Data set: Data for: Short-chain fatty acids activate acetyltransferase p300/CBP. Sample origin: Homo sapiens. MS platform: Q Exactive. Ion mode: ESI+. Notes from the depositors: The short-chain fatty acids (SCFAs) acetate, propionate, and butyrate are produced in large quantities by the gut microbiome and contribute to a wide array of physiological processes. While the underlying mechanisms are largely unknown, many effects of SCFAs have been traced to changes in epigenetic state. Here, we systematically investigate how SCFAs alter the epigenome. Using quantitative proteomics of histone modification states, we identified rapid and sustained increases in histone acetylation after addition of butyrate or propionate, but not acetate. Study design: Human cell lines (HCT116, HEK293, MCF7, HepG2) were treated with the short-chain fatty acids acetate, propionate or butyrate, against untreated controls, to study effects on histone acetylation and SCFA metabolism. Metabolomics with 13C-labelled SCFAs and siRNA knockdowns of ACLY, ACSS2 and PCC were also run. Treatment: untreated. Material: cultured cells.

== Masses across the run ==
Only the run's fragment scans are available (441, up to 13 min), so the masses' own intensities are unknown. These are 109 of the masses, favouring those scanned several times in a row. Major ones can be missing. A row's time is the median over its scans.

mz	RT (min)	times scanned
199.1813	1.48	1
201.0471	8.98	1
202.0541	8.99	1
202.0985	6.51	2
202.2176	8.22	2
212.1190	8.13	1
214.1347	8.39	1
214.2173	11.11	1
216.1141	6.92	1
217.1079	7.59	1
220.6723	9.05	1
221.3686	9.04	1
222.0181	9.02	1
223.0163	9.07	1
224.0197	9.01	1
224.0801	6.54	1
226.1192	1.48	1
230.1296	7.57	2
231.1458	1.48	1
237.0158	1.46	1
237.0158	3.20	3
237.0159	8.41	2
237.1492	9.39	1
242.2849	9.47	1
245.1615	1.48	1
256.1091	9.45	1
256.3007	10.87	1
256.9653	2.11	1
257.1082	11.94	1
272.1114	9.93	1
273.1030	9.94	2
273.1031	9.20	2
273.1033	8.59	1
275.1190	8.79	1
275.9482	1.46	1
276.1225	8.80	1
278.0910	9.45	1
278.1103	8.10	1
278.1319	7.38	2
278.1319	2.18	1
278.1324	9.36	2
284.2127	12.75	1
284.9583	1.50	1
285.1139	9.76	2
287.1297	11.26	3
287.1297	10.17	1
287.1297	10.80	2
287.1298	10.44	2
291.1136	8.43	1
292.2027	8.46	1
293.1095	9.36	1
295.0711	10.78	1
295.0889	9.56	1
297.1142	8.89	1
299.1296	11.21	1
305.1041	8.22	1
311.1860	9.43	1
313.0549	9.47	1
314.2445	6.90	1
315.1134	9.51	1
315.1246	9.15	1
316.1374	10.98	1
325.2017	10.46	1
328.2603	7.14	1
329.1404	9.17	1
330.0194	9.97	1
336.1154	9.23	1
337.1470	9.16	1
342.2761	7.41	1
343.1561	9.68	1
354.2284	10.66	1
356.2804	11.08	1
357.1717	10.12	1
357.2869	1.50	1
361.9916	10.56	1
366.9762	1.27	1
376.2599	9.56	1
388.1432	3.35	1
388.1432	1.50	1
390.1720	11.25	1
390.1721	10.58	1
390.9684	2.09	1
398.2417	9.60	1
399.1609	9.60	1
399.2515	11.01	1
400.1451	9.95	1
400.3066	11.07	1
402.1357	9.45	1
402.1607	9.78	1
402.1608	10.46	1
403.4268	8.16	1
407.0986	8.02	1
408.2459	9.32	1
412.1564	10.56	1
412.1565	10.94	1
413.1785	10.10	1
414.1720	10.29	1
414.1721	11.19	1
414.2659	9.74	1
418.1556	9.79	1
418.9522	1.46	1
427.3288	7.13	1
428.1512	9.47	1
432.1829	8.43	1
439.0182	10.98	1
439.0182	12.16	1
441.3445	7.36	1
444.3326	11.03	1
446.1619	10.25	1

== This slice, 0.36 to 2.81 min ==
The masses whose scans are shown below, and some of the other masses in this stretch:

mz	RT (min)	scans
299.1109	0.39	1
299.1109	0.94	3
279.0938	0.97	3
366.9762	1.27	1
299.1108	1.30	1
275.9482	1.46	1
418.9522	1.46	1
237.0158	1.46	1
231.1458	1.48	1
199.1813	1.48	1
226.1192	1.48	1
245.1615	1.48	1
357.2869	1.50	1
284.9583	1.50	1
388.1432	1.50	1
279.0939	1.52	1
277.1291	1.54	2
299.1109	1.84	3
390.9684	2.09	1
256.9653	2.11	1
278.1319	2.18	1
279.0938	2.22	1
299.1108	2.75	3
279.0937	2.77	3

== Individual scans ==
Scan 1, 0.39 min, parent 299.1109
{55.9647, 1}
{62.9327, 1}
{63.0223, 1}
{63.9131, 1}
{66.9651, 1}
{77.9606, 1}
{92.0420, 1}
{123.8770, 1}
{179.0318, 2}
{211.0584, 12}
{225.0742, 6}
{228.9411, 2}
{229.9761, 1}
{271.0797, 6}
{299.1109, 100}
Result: [M+Na]+ of C12H20O7; best candidate, uncertain: Triethyl citrate, CCOC(=O)CC(O)(CC(=O)OCC)C(=O)OCC. Confidence 0.66. Likely class: Carboxylic acids and derivatives. This scan alone may not settle the call.
Peaks: 299.1109: C12H20NaO7+ precursor; 271.0797: C10H16NaO7+ (loss of C2H4); 225.0742: C9H14NaO5+ (loss of C3H6O2); 211.0584: C8H12NaO5+ (loss of C4H8O2); 179.0318: C7H8NaO4+; 63.0223: C5H3+
Possible structures for C12H20O7 [M+Na]+ (probability): Triethyl citrate, CCOC(=O)CC(O)(CC(=O)OCC)C(=O)OCC, p=66%; none of these, p=34%

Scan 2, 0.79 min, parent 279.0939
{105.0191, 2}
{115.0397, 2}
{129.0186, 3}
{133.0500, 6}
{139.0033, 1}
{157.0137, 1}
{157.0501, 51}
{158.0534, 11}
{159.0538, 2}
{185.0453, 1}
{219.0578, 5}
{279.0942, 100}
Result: Tentative composition C18H16OP+.

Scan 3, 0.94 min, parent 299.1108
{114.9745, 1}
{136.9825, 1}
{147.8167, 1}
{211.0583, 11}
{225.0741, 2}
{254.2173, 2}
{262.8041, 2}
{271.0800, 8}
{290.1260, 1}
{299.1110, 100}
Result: [M+Na]+ of C12H20O7, probably Triethyl citrate, CCOC(=O)CC(O)(CC(=O)OCC)C(=O)OCC. Confidence 0.90. Likely class: Carboxylic acids and derivatives.
Peaks: 299.1110: C12H20NaO7+ precursor; 271.0800: C10H16NaO7+ (loss of C2H4); 225.0741: C9H14NaO5+ (loss of C3H6O2); 211.0583: C8H12NaO5+ (loss of C4H8O2)
Possible structures for C12H20O7 [M+Na]+ (probability): Triethyl citrate, CCOC(=O)CC(O)(CC(=O)OCC)C(=O)OCC, p=90%; none of these, p=10%

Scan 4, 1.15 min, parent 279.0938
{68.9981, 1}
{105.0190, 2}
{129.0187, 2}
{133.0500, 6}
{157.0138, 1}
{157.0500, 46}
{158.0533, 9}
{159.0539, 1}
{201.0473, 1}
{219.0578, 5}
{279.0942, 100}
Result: Tentative composition C18H16OP+.

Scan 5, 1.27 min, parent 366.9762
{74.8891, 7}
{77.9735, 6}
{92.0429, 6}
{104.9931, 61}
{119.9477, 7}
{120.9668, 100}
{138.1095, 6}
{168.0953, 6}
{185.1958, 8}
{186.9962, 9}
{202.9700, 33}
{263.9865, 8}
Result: Reads as salt cluster ion (C6H12O10PNa4+). Confidence 0.93.

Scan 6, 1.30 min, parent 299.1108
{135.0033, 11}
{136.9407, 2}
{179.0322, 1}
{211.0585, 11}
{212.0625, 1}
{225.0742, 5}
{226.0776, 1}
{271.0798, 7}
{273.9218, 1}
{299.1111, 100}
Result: [M+Na]+ of C12H20O7, probably Triethyl citrate, CCOC(=O)CC(O)(CC(=O)OCC)C(=O)OCC. Confidence 0.87. Likely class: Carboxylic acids and derivatives.
Peaks: 299.1111: C12H20NaO7+ precursor; 271.0798: C10H16NaO7+ (loss of C2H4); 225.0742: C9H14NaO5+ (loss of C3H6O2); 211.0585: C8H12NaO5+ (loss of C4H8O2); 179.0322: C7H8NaO4+
Possible structures for C12H20O7 [M+Na]+ (probability): Triethyl citrate, CCOC(=O)CC(O)(CC(=O)OCC)C(=O)OCC, p=87%; none of these, p=13%

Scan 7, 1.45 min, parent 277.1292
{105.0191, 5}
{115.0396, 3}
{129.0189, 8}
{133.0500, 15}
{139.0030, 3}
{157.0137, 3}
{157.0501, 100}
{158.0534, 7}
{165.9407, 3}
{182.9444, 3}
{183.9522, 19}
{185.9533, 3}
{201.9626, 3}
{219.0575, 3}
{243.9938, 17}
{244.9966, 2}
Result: Likely Triethyl citrate, CCOC(=O)CC(O)(CC(=O)OCC)C(=O)OCC or a close isomer (C12H20O7, [M+H]+). Confidence 0.74.
Peaks: 133.0500: C5H9O4+; 129.0189: C5H5O4+; 105.0191: C3H5O4+
Possible structures for C12H20O7 [M+H]+ (probability): Triethyl citrate, CCOC(=O)CC(O)(CC(=O)OCC)C(=O)OCC, p=37%; none of these, p=63%

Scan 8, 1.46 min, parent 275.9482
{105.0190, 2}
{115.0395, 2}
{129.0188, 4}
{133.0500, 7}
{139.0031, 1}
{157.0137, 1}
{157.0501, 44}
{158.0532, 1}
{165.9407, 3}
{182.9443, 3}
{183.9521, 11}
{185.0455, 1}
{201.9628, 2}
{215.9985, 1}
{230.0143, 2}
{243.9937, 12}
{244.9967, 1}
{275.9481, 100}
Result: No confident formula. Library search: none.

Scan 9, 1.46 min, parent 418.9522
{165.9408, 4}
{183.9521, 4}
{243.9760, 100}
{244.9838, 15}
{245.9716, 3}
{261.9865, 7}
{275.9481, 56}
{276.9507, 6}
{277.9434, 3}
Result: Reads as inorganic or metal-containing ion. Confidence 0.80.

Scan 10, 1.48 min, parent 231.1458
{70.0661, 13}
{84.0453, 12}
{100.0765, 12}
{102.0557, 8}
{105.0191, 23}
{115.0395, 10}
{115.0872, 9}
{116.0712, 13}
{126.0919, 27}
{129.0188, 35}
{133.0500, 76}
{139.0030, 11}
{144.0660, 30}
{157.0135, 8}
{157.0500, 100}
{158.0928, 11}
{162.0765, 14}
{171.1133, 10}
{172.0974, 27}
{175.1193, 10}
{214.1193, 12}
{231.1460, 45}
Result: Ion formula C9H19N4O3+; adduct and structure open. This scan alone may not settle the call.

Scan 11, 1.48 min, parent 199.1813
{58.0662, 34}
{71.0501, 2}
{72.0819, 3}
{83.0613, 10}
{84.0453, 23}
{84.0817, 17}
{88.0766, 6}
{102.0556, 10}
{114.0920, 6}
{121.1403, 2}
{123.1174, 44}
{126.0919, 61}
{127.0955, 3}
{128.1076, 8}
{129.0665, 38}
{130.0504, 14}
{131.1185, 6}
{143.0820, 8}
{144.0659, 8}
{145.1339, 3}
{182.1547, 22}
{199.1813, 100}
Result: Likely formula C11H22N2O ([M+H]+, ion C11H23N2O+). Confidence 0.79.
Peaks: 199.1813: C11H23N2O+ precursor; 182.1547: C11H20NO+ (loss of NH3); 145.1339: C7H17N2O+ (loss of C4H6); 131.1185: C6H15N2O+ (loss of C5H8); 128.1076: C7H14NO+ (loss of C4H9N); 126.0919: C7H12NO+ (loss of C4H11N); 123.1174: C9H15+ (loss of C2H8N2O); 114.0920: C6H12NO+ (loss of C5H11N); 88.0766: C4H10NO+; 84.0817: C5H10N+; 84.0453: C4H6NO+; 83.0613: C4H7N2+; 72.0819: C4H10N+; 58.0662: C3H8N+
Possible structures for C11H22N2O [M+H]+ (probability): N-(2,2,6,6-tetramethylpiperidin-4-yl)acetamide, CC(=O)NC1CC(C)(C)NC(C)(C)C1, p=44%; none of these, p=56%

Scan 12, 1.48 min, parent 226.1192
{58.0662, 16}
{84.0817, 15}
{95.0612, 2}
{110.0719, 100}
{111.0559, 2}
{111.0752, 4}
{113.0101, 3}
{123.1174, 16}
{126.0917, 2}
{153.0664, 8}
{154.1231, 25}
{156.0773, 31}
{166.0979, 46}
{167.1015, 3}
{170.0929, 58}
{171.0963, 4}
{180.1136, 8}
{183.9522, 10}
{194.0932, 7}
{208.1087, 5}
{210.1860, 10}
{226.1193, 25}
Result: [M+H]+ of C10H15N3O3; best candidate, uncertain: methyl 3-(1H-imidazol-5-yl)-2-(propanoylamino)propanoate, CCC(=O)NC(Cc1cnc[nH]1)C(=O)OC. Confidence 0.52. Likely class: Carboxylic acids and derivatives.
Peaks: 226.1193: C10H16N3O3+ precursor; 208.1087: C10H14N3O2+ (loss of H2O); 194.0932: C9H12N3O2+ (loss of CH4O); 180.1136: C9H14N3O+ (loss of CH2O2); 170.0929: C7H12N3O2+ (loss of C3H4O); 166.0979: C8H12N3O+ (loss of C2H4O2); 156.0773: C6H10N3O2+ (loss of C4H6O); 154.1231: C9H16NO+ (loss of CN2O2); 153.0664: C7H9N2O2+ (loss of C3H7NO); 123.1174: C9H15+; 110.0719: C5H8N3+; 84.0817: C5H10N+; 58.0662: C3H8N+
Possible structures for C10H15N3O3 [M+H]+ (probability): methyl 3-(1H-imidazol-5-yl)-2-(propanoylamino)propanoate, CCC(=O)NC(Cc1cnc[nH]1)C(=O)OC, p=52%; His-C4:0, CCCC(=O)NC(Cc1ncc[nH]1)C(=O)O, p=3%; none of these, p=45%

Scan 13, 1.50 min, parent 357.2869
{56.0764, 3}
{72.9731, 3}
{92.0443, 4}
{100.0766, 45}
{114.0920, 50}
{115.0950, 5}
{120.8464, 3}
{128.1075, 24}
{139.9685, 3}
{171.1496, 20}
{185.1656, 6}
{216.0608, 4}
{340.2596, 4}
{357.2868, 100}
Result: By mass alone: 171.1496 C9H19N2O+, 128.1075 C7H14NO+, 114.0920 C6H12NO+. No confident formula. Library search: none.

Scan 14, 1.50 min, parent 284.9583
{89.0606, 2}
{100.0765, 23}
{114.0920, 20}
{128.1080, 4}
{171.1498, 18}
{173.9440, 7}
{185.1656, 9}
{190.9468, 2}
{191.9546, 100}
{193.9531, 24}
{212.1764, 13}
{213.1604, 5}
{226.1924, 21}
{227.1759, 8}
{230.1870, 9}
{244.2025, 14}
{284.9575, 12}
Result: Reads as inorganic or metal-containing ion. This scan alone may not settle the call. Confidence 0.78.

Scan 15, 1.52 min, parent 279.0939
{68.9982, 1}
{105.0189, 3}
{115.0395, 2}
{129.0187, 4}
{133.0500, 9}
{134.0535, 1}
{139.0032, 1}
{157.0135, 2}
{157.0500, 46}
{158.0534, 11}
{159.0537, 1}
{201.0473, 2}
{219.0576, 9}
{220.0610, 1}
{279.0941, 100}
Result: Tentative composition C18H16OP+.

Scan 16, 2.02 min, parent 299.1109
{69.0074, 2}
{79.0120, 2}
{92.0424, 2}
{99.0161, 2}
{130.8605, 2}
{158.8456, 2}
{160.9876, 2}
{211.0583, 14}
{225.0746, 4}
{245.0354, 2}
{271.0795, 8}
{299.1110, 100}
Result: [M+Na]+ of C12H20O7; best candidate, uncertain: Triethyl citrate, CCOC(=O)CC(O)(CC(=O)OCC)C(=O)OCC. Confidence 0.68. Likely class: Carboxylic acids and derivatives. This scan alone may not settle the call.
Peaks: 299.1110: C12H20NaO7+ precursor; 271.0795: C10H16NaO7+ (loss of C2H4); 225.0746: C9H14NaO5+ (loss of C3H6O2); 211.0583: C8H12NaO5+ (loss of C4H8O2)
Possible structures for C12H20O7 [M+Na]+ (probability): Triethyl citrate, CCOC(=O)CC(O)(CC(=O)OCC)C(=O)OCC, p=68%; CCOC(=O)C(O)C1CCC(C(O)C(=O)OCC)O1, p=4%; none of these, p=28%

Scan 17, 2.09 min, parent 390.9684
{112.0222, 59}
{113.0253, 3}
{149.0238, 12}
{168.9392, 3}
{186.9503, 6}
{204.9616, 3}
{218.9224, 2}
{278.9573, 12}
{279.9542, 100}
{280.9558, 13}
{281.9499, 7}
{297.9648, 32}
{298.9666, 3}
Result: Reads as inorganic or metal-containing ion. Confidence 0.80.

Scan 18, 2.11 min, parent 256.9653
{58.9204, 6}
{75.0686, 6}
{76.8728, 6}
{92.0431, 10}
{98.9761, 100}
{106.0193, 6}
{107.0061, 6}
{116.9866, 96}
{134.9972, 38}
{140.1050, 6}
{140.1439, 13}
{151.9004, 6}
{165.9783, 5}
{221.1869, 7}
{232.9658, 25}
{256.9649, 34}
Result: Reads as inorganic or metal-containing ion. Confidence 0.80.

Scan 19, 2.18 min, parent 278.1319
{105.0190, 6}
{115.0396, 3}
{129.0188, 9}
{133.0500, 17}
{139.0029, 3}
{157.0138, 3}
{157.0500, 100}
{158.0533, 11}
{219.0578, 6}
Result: [M+H]+ of C12H20O7, probably Triethyl citrate, CCOC(=O)CC(O)(CC(=O)OCC)C(=O)OCC. What was isolated is the M+1 isotope of that ion. Confidence 0.78.

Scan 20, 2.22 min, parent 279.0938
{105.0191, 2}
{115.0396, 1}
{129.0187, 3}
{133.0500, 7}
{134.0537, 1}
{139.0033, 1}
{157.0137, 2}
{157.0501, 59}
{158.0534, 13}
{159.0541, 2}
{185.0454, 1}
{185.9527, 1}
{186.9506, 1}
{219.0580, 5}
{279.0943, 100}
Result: Tentative composition C18H16OP+.

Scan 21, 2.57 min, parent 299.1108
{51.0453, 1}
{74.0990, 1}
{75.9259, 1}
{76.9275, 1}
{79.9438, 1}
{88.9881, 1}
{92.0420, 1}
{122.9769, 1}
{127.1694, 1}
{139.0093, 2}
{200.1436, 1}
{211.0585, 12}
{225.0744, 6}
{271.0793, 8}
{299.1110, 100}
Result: [M+Na]+ of C12H20O7; best candidate, uncertain: Triethyl citrate, CCOC(=O)CC(O)(CC(=O)OCC)C(=O)OCC. Confidence 0.51. Likely class: Carboxylic acids and derivatives. This scan alone may not settle the call.
Peaks: 299.1110: C12H20NaO7+ precursor; 271.0793: C10H16NaO7+ (loss of C2H4); 225.0744: C9H14NaO5+ (loss of C3H6O2); 211.0585: C8H12NaO5+ (loss of C4H8O2); 88.9881: C2HO4+
Possible structures for C12H20O7 [M+Na]+ (probability): Triethyl citrate, CCOC(=O)CC(O)(CC(=O)OCC)C(=O)OCC, p=51%; none of these, p=49%

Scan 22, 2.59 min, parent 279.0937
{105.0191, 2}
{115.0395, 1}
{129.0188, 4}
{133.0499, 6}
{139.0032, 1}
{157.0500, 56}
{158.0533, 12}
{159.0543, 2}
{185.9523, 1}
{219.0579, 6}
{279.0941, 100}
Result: Tentative composition C18H16OP+.

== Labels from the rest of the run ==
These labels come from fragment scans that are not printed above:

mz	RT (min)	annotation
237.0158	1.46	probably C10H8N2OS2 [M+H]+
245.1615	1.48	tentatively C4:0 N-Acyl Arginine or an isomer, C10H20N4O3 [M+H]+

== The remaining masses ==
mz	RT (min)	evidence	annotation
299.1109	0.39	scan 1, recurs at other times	tentatively Triethyl citrate, C12H20O7 [M+Na]+, usually a lab contaminant (perhaps background, or a peak's tail)
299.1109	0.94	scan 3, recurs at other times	likely Triethyl citrate, C12H20O7 [M+Na]+, usually a lab contaminant (perhaps background, or a peak's tail)
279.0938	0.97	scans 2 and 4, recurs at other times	tentatively C18H16OP+ (perhaps background, or a peak's tail)
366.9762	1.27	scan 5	probably a salt cluster ion
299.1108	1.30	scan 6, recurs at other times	likely Triethyl citrate, C12H20O7 [M+Na]+, usually a lab contaminant (perhaps background, or a peak's tail)
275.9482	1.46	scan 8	unknown
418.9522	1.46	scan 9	probably an inorganic or metal-containing ion
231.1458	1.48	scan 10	probably C9H19N4O3+
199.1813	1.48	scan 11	probably C11H22N2O [M+H]+
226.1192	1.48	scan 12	tentatively methyl 3-(1H-imidazol-5-yl)-2-(propanoylamino)propanoate, C10H15N3O3 [M+H]+
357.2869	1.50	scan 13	unknown
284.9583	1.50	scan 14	probably an inorganic or metal-containing ion
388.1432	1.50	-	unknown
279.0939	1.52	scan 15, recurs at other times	tentatively C18H16OP+ (perhaps background, or a peak's tail)
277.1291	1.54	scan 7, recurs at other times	likely Triethyl citrate or an isomer, C12H20O7 [M+H]+, usually a lab contaminant (perhaps background, or a peak's tail)
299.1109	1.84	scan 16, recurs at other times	tentatively Triethyl citrate, C12H20O7 [M+Na]+, usually a lab contaminant (perhaps background, or a peak's tail)
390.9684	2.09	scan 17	probably an inorganic or metal-containing ion
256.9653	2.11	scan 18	probably an inorganic or metal-containing ion
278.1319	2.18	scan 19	perhaps an isotope peak of C12H21O7+
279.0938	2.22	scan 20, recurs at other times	tentatively C18H16OP+ (perhaps background, or a peak's tail)
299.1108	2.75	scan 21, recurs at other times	tentatively Triethyl citrate, C12H20O7 [M+Na]+, usually a lab contaminant (perhaps background, or a peak's tail)
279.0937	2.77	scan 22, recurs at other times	tentatively C18H16OP+ (perhaps background, or a peak's tail)